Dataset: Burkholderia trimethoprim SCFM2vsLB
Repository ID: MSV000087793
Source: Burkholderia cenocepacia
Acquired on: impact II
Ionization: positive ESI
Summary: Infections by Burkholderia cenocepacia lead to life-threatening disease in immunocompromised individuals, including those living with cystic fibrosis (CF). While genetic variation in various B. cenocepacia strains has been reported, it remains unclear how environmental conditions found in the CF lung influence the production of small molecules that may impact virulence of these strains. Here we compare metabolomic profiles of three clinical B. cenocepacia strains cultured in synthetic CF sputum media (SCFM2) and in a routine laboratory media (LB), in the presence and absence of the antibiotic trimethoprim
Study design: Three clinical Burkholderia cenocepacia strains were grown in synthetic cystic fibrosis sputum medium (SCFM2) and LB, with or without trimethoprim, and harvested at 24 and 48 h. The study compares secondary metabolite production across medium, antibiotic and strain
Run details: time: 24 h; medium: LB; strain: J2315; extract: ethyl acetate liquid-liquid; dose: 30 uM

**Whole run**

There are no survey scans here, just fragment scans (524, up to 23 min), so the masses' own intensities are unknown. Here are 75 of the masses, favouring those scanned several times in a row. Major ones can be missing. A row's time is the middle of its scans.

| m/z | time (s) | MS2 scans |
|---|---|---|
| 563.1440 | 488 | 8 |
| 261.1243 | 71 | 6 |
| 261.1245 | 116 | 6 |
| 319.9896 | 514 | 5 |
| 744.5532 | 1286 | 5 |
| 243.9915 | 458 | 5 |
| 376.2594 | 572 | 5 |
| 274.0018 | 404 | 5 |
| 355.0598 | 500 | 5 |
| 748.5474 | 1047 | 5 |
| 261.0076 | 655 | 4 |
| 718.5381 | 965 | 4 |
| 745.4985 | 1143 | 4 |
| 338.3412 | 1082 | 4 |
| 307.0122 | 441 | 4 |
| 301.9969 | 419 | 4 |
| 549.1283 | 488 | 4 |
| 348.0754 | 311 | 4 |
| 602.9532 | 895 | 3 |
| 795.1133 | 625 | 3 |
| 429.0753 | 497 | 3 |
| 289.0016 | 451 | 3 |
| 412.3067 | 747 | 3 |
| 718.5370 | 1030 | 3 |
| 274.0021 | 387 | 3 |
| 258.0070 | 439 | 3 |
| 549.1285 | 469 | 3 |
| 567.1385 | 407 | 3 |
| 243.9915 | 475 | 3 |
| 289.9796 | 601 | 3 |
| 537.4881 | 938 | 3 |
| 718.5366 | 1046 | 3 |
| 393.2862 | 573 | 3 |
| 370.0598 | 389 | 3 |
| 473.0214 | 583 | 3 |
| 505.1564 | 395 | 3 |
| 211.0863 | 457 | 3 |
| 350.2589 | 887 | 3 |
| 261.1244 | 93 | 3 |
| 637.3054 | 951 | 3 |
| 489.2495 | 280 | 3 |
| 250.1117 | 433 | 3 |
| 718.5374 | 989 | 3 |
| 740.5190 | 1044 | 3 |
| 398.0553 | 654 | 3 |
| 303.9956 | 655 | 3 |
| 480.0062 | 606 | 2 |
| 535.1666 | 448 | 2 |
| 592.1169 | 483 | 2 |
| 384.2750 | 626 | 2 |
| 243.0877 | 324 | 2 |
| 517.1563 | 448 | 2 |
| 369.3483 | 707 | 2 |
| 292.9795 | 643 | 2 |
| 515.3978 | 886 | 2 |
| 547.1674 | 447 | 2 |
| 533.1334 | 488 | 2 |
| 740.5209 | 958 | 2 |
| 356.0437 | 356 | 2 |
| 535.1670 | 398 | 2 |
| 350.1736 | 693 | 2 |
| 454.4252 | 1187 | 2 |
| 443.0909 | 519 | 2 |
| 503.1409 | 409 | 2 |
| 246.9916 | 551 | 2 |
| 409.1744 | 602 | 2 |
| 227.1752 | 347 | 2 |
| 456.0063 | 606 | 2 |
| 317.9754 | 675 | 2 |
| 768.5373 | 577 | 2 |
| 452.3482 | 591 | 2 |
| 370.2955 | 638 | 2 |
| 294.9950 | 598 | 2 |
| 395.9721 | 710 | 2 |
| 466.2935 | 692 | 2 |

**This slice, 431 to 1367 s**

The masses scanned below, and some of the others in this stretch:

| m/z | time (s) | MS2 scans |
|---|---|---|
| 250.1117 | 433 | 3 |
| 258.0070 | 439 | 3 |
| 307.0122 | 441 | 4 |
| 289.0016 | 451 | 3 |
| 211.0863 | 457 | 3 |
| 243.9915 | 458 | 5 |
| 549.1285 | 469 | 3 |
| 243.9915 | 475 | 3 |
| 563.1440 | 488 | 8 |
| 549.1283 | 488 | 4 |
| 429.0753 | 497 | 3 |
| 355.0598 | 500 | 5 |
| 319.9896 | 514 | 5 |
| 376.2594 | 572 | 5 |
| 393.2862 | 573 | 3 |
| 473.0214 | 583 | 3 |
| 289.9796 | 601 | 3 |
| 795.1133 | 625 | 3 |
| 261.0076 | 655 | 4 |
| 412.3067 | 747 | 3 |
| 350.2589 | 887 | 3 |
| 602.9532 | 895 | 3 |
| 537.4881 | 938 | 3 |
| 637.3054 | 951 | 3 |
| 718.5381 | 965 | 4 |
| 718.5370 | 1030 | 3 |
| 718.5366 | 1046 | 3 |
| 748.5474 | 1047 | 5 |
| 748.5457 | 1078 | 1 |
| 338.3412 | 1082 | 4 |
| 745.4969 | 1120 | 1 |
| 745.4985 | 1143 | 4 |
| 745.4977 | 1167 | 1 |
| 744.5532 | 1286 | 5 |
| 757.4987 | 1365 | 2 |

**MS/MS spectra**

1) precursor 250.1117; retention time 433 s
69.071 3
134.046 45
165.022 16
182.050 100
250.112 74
Likely formula C11H15N5S ([M+H]+, ion C11H16N5S+). Class: Imidazopyrimidines.
Candidates for C11H15N5S [M+H]+, with the chance of each:
- N-(3-methylbut-2-enyl)-2-methylsulfanyl-7H-purin-6-amine, CSc1nc(NCC=C(C)C)c2[nH]cnc2n1 (34%)
- other (66%)
Annotated peaks:
- 250.112 C11H16N5S+ precursor
- 182.050 C6H8N5S+ (C5H8 lost)
- 165.022 C6H5N4S+ (C5H11N lost)
- 134.046 C5H4N5+ (C6H12S lost)

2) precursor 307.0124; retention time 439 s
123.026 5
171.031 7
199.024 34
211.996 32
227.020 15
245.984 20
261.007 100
[M+H]+ of C11H14O4S3; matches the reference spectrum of CSc1c(O)c(SC)c(SC)c(O)c1CC(=O)O.
Annotated peaks:
- 261.007 C10H13O2S3+ (CH2O2 lost)
- 245.984 C9H10O2S3+•
- 227.020 C10H11O2S2+ (CH4O2S lost)
- 211.996 C9H8O2S2+•
- 199.024 C9H11OS2+ (C2H4O3S lost)
- 171.031 C8H11S2+ (C3H4O4S lost)

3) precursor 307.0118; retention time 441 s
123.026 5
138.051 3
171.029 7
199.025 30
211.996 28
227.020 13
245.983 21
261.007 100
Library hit: CSc1c(O)c(SC)c(SC)c(O)c1CC(=O)O; C11H14O4S3; [M+H]+.
Annotated peaks:
- 261.007 C10H13O2S3+ (CH2O2 lost)
- 245.983 C9H10O2S3+•
- 227.020 C10H11O2S2+ (CH4O2S lost)
- 211.996 C9H8O2S2+•
- 199.025 C9H11OS2+ (C2H4O3S lost)

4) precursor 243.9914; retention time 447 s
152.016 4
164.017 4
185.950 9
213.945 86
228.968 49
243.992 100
Likely formula C9H9NOS3 ([M+H]+, ion C9H10NOS3+).
Candidates for C9H9NOS3 [M+H]+, with the chance of each:
- CSc1nc2ccc(O)c(SC)c2s1 (in silico) (8%)
- CSc1cc(O)c2nc(SC)sc2c1 (in silico) (5%)
- CSc1nc2c(SC)cc(O)cc2s1 (in silico) (3%)
- other (84%)
Annotated peaks:
- 243.992 C9H10NOS3+ precursor
- 228.968 C8H7NOS3+•
- 213.945 C7H4NOS3+ (C2H6 lost)
- 185.950 C6H4NS3+ (C3H6O lost)
- 164.017 C8H6NOS+ (CH4S2 lost)

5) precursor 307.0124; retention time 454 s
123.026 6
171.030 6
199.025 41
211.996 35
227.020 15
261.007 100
Level 3: C11H14O4S3 | [M+H]+ | CSc1c(O)c(SC)c(SC)c(O)c1CC(=O)O or isomer.
Annotated peaks:
- 261.007 C10H13O2S3+ (CH2O2 lost)
- 227.020 C10H11O2S2+ (CH4O2S lost)
- 211.996 C9H8O2S2+•
- 199.025 C9H11OS2+ (C2H4O3S lost)
- 171.030 C8H11S2+ (C3H4O4S lost)

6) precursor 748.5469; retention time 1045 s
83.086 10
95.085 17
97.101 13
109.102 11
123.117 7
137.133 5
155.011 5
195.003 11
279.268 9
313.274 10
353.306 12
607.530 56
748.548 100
Best ion formula, uncertain: C40H79NO9P+.
Annotated peaks:
- 748.548 C40H79NO9P+ precursor
- 607.530 C38H71O5+ (C2H8NO4P lost)
- 353.306 C22H41O3+
- 313.274 C19H37O3+
- 279.268 C19H35O+
- 155.011 C3H8O5P+
- 137.133 C10H17+
- 123.117 C9H15+
- 109.102 C8H13+
- 97.101 C7H13+
- 95.085 C7H11+
- 83.086 C6H11+

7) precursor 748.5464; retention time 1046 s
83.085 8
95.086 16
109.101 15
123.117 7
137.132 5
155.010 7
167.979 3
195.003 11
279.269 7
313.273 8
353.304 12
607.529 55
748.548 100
Best ion formula, uncertain: C40H79NO9P+.
Annotated peaks:
- 748.548 C40H79NO9P+ precursor
- 607.529 C38H71O5+ (C2H8NO4P lost)
- 313.273 C19H37O3+
- 279.269 C19H35O+
- 137.132 C10H17+
- 123.117 C9H15+
- 109.101 C8H13+
- 95.086 C7H11+
- 83.085 C6H11+

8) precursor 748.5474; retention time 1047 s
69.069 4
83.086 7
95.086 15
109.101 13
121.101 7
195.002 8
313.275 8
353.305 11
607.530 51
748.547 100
Best ion formula, uncertain: C40H79NO9P+.
Annotated peaks:
- 748.547 C40H79NO9P+ precursor
- 607.530 C38H71O5+ (C2H8NO4P lost)
- 353.305 C22H41O3+
- 313.275 C19H37O3+
- 121.101 C9H13+
- 109.101 C8H13+
- 95.086 C7H11+
- 83.086 C6H11+
- 69.069 C5H9+

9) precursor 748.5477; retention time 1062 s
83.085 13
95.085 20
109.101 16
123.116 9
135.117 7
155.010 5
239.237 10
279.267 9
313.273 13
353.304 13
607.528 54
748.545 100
Losses from the precursor: C2H8NO4P to 607.528. Small ions: 135.117 C10H15+, 109.101 C8H13+, 95.085 C7H11+, 83.085 C6H11+.

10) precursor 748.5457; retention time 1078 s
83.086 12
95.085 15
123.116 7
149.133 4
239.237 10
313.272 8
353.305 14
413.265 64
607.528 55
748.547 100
Losses from the precursor: C2H8NO4P to 607.528. Small ions: 149.133 C11H17+, 95.085 C7H11+, 83.086 C6H11+.

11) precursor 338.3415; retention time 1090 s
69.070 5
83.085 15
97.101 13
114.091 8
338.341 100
Likely formula C22H43NO ([M+H]+, ion C22H44NO+).
Annotated peaks:
- 338.341 C22H44NO+ precursor
- 114.091 C6H12NO+
- 97.101 C7H13+
- 83.085 C6H11+
- 69.070 C5H9+

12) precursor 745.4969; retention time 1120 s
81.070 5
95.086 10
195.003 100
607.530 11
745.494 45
Likely formula C38H75O10P ([M+Na]+, ion C38H75NaO10P+). Class: Glycerophospholipids.
Annotated peaks:
- 745.494 C38H75NaO10P+ precursor
- 607.530 C36H72NaO5+ (C2H3O5P lost)
- 195.003 C3H9NaO6P+
- 95.086 C7H11+
- 81.070 C6H9+

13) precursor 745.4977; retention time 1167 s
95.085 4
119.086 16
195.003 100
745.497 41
Likely formula C38H75O10P ([M+Na]+, ion C38H75NaO10P+). Class: Glycerophospholipids.
Annotated peaks:
- 745.497 C38H75NaO10P+ precursor
- 195.003 C3H9NaO6P+
- 119.086 C9H11+

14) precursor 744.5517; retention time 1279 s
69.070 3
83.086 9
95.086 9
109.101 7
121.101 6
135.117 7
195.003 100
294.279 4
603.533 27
Losses from the precursor: C2H8NO4P to 603.533. Small ions: 135.117 C10H15+, 121.101 C9H13+, 109.101 C8H13+, 95.086 C7H11+, 83.086 C6H11+.

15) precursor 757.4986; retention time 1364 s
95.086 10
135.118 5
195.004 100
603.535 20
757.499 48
Likely formula C39H75O10P ([M+Na]+, ion C39H75NaO10P+).
Annotated peaks:
- 757.499 C39H75NaO10P+ precursor
- 603.535 C37H72NaO4+ (C2H3O6P lost)
- 195.004 C3H9NaO6P+
- 135.118 C10H15+
- 95.086 C7H11+

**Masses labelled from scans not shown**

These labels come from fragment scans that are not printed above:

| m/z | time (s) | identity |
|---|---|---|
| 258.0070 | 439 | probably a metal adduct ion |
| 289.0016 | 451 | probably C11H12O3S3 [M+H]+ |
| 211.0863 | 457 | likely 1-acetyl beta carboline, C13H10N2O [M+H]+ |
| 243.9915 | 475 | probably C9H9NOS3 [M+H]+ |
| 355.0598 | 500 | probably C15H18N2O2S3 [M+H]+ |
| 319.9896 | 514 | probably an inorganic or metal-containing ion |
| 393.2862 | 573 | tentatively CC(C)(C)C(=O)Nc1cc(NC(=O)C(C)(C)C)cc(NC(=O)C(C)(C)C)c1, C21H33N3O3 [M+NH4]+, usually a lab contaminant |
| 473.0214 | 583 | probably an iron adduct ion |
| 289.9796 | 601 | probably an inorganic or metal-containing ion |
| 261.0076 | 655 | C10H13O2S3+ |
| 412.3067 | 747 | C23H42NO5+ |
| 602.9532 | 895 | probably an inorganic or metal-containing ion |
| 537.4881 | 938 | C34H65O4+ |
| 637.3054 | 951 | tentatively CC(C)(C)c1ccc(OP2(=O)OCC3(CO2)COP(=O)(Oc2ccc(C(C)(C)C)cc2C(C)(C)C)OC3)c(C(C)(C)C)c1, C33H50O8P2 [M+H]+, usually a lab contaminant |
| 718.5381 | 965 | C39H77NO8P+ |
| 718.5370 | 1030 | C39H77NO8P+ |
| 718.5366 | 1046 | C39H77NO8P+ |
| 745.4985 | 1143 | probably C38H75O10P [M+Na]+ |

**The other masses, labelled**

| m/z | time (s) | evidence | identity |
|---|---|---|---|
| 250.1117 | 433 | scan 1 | probably C11H15N5S [M+H]+ |
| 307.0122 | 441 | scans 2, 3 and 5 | putatively CSc1c(O)c(SC)c(SC)c(O)c1CC(=O)O, C11H14O4S3 [M+H]+ |
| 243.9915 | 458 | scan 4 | probably C9H9NOS3 [M+H]+ |
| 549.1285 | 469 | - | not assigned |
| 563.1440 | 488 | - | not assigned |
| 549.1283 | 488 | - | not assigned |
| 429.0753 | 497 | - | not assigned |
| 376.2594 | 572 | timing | probably [M+H]+ of the molecule that gives 393.2862 (C21H33N3O3), usually a lab contaminant |
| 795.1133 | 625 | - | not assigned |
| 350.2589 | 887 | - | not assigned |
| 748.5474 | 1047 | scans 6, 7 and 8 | tentatively C40H79NO9P+ |
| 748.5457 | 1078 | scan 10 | not assigned |
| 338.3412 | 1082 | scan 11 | probably C22H43NO [M+H]+ |
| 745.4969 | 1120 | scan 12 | probably C38H75O10P [M+Na]+ |
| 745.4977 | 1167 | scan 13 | probably C38H75O10P [M+Na]+ |
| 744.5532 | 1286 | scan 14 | not assigned |
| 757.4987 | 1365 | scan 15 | probably C39H75O10P [M+Na]+ |

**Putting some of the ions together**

- At 573 s, 2 masses probably come from one molecule, tentatively CC(C)(C)C(=O)Nc1cc(NC(=O)C(C)(C)C)cc(NC(=O)C(C)(C)C)c1 (C21H33N3O3), usually a lab contaminant: 393.2862 [M+NH4]+ and 376.2594 [M+H]+.